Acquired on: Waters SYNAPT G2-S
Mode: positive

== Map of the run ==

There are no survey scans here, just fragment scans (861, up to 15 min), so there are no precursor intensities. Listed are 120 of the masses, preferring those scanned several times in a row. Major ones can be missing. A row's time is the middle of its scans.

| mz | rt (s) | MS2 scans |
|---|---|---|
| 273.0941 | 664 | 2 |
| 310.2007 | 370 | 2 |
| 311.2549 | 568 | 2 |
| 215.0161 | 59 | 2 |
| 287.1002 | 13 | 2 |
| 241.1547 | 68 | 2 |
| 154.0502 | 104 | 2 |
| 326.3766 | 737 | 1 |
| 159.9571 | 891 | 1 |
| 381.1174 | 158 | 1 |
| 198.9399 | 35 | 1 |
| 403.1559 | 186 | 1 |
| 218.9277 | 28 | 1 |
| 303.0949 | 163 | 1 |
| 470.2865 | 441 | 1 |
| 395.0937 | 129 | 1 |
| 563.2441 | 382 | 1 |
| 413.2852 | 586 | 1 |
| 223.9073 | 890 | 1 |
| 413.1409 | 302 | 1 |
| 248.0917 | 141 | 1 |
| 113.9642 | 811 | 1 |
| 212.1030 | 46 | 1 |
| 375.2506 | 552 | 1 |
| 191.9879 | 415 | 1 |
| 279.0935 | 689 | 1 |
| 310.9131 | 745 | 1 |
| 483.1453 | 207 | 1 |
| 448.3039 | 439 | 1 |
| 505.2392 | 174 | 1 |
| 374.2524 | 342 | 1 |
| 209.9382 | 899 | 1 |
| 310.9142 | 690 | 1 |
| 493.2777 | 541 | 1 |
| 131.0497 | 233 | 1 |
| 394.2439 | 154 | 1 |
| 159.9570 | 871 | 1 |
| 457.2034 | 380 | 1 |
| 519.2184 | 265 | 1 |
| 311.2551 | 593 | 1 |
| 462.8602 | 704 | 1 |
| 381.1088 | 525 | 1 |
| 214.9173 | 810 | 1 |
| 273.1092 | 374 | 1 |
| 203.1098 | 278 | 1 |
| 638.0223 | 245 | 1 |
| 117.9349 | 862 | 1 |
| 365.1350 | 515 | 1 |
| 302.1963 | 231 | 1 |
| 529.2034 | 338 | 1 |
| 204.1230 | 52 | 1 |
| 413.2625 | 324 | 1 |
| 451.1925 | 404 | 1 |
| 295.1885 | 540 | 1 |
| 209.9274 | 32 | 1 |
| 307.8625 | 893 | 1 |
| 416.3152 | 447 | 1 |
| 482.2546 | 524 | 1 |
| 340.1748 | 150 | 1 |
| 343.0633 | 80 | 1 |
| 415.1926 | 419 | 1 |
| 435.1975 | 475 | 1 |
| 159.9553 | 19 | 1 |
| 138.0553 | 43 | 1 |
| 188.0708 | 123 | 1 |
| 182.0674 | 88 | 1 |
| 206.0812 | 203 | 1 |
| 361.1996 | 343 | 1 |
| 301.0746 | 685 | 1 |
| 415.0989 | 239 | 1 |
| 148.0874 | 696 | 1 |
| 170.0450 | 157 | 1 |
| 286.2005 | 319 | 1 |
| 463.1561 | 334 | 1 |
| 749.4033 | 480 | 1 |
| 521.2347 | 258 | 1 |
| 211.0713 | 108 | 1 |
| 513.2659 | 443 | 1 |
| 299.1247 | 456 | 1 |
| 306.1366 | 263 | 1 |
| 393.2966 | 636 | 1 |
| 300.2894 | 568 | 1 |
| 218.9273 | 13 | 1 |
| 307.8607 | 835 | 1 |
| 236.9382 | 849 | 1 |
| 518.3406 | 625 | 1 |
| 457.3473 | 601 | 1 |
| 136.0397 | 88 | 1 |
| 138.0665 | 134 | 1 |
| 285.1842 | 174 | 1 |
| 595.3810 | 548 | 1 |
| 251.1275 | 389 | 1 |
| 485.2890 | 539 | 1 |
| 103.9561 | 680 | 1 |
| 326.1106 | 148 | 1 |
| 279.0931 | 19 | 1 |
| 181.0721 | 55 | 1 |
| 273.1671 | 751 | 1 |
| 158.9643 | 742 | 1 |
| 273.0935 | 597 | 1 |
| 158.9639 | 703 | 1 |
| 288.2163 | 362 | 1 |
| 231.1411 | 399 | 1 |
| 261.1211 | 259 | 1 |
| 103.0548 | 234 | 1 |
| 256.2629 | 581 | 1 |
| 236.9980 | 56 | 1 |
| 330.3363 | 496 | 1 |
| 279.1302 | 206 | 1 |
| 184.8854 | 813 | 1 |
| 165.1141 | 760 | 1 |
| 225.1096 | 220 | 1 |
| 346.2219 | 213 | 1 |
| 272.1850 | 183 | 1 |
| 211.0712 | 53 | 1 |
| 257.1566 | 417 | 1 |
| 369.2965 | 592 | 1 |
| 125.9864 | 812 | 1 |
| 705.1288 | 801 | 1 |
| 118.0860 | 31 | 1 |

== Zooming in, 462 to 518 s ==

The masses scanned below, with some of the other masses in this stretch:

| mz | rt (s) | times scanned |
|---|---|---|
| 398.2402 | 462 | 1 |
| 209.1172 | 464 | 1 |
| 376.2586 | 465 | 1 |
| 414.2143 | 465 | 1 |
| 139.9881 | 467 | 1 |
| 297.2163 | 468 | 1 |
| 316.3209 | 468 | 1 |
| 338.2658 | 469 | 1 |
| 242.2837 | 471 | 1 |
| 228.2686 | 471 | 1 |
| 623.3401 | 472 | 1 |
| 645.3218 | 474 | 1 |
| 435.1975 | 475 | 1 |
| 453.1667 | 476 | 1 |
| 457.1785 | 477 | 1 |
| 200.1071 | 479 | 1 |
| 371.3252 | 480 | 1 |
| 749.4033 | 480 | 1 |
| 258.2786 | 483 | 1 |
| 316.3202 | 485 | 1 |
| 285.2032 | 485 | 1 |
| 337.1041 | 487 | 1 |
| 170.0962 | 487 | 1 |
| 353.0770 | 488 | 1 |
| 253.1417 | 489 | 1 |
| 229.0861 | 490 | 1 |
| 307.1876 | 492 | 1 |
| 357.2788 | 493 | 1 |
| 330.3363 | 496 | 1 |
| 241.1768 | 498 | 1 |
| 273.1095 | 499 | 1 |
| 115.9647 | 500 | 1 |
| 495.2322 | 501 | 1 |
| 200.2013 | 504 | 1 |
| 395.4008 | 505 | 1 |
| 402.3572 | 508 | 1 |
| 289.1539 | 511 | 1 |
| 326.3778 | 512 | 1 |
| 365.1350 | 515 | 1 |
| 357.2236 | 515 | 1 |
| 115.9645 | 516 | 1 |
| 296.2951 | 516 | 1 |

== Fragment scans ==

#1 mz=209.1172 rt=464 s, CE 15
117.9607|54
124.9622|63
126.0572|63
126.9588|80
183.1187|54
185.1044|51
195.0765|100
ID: Ion formula probably C12H17O3+. A better scan would help confirm this. Much of the strong signal is not assigned to this ion.

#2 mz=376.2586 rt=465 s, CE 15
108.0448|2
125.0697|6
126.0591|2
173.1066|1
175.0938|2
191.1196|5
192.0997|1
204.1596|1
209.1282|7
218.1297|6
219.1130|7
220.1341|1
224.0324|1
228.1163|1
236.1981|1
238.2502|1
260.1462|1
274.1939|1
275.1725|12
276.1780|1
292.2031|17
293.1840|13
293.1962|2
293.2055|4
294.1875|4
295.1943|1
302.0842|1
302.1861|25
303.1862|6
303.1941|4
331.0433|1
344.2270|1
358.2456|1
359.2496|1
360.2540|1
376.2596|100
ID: Tentatively CC(C)(C)C(=O)Nc1cc(NC(=O)C(C)(C)C)cc(NC(=O)C(C)(C)C)c1 (C21H33N3O3, [M+H]+). Confidence 0.67. Likely class: Benzene and substituted derivatives.
Candidates for C21H33N3O3 [M+H]+, with the chance of each: 0.67 CC(C)(C)C(=O)Nc1cc(NC(=O)C(C)(C)C)cc(NC(=O)C(C)(C)C)c1; 0.33 something else
Fragment ions: m/z 108.0448 C6H6NO+; m/z 125.0697 C6H9N2O+; m/z 191.1196 C11H15N2O+ (loss of C10H19NO2); m/z 209.1282 C11H17N2O2+ (loss of C10H17NO); m/z 218.1297 C12H16N3O+ (loss of C9H18O2); m/z 219.1130 C12H15N2O2+ (loss of C9H19NO); m/z 236.1981 C10H26N3O3+ (loss of C11H8); m/z 292.2031 C16H26N3O2+ (loss of C5H8O); m/z 293.1840 C16H25N2O3+ (loss of C5H9N); m/z 302.1861 C17H24N3O2+ (loss of C4H10O); m/z 303.1941 C19H27O3+ (loss of C2H7N3); m/z 376.2596 C21H34N3O3+ (precursor)

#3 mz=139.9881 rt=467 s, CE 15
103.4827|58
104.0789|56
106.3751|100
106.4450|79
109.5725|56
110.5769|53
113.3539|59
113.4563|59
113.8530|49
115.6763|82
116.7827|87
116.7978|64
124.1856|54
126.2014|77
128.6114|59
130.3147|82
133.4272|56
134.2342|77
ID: Likely inorganic or metal-containing ion. A better scan would help confirm this. Confidence 0.78.

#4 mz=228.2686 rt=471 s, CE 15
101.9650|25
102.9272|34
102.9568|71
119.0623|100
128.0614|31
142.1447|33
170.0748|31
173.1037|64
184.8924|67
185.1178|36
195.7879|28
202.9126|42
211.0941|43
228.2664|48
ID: Ion formula probably C15H34N+. A better scan would help confirm this. Much of the strong signal is not assigned to this ion.

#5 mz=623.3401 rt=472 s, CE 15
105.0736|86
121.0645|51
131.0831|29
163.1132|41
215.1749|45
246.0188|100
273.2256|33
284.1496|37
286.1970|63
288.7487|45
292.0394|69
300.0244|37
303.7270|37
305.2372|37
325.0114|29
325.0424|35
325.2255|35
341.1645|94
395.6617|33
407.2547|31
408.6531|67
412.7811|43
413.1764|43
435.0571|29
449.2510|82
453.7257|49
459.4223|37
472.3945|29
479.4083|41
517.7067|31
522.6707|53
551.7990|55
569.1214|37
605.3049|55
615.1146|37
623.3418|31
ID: Ion formula C33H51O11+; adduct and structure open. A better scan would help confirm this. Much of the strong signal is not assigned to this ion.

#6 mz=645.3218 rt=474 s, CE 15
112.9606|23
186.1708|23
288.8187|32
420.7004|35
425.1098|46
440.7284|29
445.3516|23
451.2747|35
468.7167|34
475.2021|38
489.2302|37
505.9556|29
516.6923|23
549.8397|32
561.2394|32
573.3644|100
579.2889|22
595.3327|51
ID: Ion formula C33H50NaO11+; adduct and structure open. A better scan would help confirm this. Much of the strong signal is not assigned to this ion.

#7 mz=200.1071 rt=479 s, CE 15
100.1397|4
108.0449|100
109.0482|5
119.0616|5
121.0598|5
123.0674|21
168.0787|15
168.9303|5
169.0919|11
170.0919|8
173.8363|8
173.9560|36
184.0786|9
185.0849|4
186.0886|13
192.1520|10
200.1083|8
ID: Ion formula probably C13H14NO+. Confidence 0.76.
Candidates for C13H13NO [M+H]+, with the chance of each: 0.11 4-methoxy-N-phenylaniline, COc1ccc(Nc2ccccc2)cc1; 0.06 4-(4-methylphenoxy)aniline, Cc1ccc(Oc2ccc(N)cc2)cc1; 0.06 2-(2-methylphenoxy)aniline, Cc1ccccc1Oc1ccccc1N; 0.77 something else
Fragment ions: m/z 108.0449 C6H6NO+ (loss of C7H8); m/z 200.1083 C13H14NO+ (precursor)

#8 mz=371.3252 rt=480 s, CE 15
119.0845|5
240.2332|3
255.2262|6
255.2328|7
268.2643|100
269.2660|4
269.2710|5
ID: Ion formula probably C21H43N2O3+. Confidence 0.77.
Fragment ions: m/z 119.0845 C9H11+; m/z 255.2328 C16H31O2+ (loss of C5H12N2O); m/z 268.2643 C17H34NO+ (loss of C4H9NO2)

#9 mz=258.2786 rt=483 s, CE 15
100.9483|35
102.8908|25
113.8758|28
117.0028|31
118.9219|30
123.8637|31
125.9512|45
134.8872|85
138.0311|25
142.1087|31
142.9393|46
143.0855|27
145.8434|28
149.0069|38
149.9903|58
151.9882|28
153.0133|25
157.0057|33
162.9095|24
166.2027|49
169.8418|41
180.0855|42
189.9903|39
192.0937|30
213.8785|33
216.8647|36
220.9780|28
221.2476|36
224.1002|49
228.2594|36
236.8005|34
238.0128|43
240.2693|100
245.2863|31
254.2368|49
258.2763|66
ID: Neutral losses: H2O to 240.2693.

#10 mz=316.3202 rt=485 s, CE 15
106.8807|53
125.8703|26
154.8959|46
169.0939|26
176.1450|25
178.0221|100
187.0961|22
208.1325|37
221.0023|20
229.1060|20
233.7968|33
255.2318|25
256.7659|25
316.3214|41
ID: Ion formula probably C19H42NO2+. A better scan would help confirm this. Much of the strong signal is not assigned to this ion.

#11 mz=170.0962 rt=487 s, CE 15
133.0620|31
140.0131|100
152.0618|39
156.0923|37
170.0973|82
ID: Ion formula probably C12H12N+. A better scan would help confirm this.

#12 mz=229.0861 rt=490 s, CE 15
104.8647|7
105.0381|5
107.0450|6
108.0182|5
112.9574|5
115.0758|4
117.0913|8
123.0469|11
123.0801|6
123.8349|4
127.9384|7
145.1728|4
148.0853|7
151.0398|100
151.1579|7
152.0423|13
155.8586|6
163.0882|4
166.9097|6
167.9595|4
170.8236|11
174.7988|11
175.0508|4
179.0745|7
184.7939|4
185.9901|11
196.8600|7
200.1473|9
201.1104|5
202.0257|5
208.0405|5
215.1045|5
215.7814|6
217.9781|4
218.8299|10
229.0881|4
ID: Ion formula probably C14H13O3+. Confidence 0.85. The spectrum may be mixed.
Candidates for C14H12O3 [M+H]+, with the chance of each: 0.32 oxybenzone, COc1ccc(C(=O)c2ccccc2)c(O)c1; 0.68 something else
Fragment ions: m/z 151.0398 C8H7O3+ (loss of C6H6); m/z 229.0881 C14H13O3+ (precursor)

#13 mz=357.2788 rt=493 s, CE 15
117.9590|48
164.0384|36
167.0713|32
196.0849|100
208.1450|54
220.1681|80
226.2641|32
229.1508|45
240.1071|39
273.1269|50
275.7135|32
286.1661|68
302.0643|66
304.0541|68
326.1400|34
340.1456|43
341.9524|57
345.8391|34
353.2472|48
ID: Ion formula C24H37O2+; adduct and structure open. A better scan would help confirm this. Much of the strong signal is not assigned to this ion.

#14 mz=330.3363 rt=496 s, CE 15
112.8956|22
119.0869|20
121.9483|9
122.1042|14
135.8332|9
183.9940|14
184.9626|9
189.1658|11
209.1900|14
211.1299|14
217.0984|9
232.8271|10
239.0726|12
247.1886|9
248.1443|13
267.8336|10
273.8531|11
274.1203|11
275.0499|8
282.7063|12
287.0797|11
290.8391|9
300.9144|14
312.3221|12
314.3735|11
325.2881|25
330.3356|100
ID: Ion formula probably C20H44NO2+. A better scan would help confirm this. Much of the strong signal is not assigned to this ion.

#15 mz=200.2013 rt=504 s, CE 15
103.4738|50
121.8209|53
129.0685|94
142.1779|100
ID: Ion formula probably C12H26NO+. A better scan would help confirm this. Much of the strong signal is not assigned to this ion. The spectrum may be mixed.

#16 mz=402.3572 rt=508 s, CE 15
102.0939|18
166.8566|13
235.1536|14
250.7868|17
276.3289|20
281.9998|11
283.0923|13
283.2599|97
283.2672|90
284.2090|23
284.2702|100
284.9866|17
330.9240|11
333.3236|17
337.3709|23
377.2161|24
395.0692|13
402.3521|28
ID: Ion formula probably C23H48NO4+. A better scan would help confirm this. Much of the strong signal is not assigned to this ion.

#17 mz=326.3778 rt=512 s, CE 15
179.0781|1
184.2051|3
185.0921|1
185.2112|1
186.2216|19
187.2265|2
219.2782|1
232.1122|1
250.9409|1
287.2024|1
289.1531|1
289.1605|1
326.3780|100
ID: Tentatively Didecyl-dimethylammonium, CCCCCCCCCC[N+](C)(C)CCCCCCCCCC or a related isomer (C22H48N, [M]+). A better scan would help confirm this. Confidence 0.53.
Fragment ions: m/z 184.2051 C12H26N+ (loss of C10H22); m/z 186.2216 C12H28N+ (loss of C10H20); m/z 326.3780 C22H48N+ (precursor)

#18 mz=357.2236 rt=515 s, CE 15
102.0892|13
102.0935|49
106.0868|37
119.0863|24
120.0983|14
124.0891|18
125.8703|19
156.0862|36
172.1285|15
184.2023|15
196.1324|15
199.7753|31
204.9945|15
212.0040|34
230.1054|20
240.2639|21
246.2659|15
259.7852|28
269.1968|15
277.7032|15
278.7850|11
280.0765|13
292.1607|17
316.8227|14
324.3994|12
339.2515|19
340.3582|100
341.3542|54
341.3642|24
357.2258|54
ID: Low-mass fragments fit 119.0863 C9H11+, 106.0868 C4H12NO2+.

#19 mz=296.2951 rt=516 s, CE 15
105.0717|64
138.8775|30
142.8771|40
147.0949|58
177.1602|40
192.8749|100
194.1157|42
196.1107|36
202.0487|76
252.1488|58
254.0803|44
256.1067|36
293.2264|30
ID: Ion formula probably C19H38NO+. Possibly formed in the source. Much of the strong signal is not assigned to this ion.

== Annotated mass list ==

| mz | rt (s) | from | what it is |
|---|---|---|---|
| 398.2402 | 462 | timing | probably [M+Na]+ of the molecule that gives 376.2586 (C21H33N3O3), usually a lab contaminant |
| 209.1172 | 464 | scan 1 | tentatively C12H17O3+ (the spectrum may be mixed) |
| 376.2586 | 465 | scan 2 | tentatively CC(C)(C)C(=O)Nc1cc(NC(=O)C(C)(C)C)cc(NC(=O)C(C)(C)C)c1, C21H33N3O3 [M+H]+, usually a lab contaminant |
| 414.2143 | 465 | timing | probably [M+K]+ of the molecule that gives 376.2586 (C21H33N3O3), usually a lab contaminant |
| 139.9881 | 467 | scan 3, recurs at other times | probably an inorganic or metal-containing ion (perhaps background, or a peak's tail) |
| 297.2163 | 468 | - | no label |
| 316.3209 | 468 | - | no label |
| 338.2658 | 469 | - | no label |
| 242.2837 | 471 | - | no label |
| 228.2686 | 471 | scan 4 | tentatively C15H34N+ (the spectrum may be mixed) |
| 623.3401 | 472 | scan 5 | probably C33H51O11+ (the spectrum may be mixed) |
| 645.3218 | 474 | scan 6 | probably C33H50NaO11+ (the spectrum may be mixed) |
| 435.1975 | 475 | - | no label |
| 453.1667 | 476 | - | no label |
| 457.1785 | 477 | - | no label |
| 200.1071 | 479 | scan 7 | tentatively C13H14NO+ |
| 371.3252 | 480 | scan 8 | tentatively C21H43N2O3+ |
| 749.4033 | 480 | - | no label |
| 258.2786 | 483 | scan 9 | no label |
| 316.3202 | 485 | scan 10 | tentatively C19H42NO2+ (the spectrum may be mixed) |
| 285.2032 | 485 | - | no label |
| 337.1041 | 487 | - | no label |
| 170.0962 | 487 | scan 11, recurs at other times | tentatively C12H12N+ (perhaps background, or a peak's tail) |
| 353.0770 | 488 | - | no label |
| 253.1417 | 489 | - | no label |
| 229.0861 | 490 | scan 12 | tentatively C14H13O3+ (the spectrum may be mixed) |
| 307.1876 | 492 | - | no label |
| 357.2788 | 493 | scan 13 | probably C24H37O2+ (the spectrum may be mixed) |
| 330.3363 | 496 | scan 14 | tentatively C20H44NO2+ (the spectrum may be mixed) |
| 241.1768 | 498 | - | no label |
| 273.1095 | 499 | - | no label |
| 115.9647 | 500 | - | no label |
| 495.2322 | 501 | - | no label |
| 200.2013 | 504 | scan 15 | tentatively C12H26NO+ (the spectrum may be mixed) |
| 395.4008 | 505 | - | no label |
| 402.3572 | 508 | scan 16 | tentatively C23H48NO4+ (the spectrum may be mixed) |
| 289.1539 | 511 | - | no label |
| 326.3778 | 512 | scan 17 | tentatively Didecyl-dimethylammonium or an isomer, C22H48N [M]+, usually a lab contaminant |
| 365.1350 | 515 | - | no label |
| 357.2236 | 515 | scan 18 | no label |
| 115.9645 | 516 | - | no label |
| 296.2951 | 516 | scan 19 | tentatively C19H38NO+ (the spectrum may be mixed) |

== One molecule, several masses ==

- At 465 s, 3 masses probably come from one molecule, tentatively CC(C)(C)C(=O)Nc1cc(NC(=O)C(C)(C)C)cc(NC(=O)C(C)(C)C)c1 (C21H33N3O3), usually a lab contaminant: 376.2586 [M+H]+, 398.2402 [M+Na]+ and 414.2143 [M+K]+.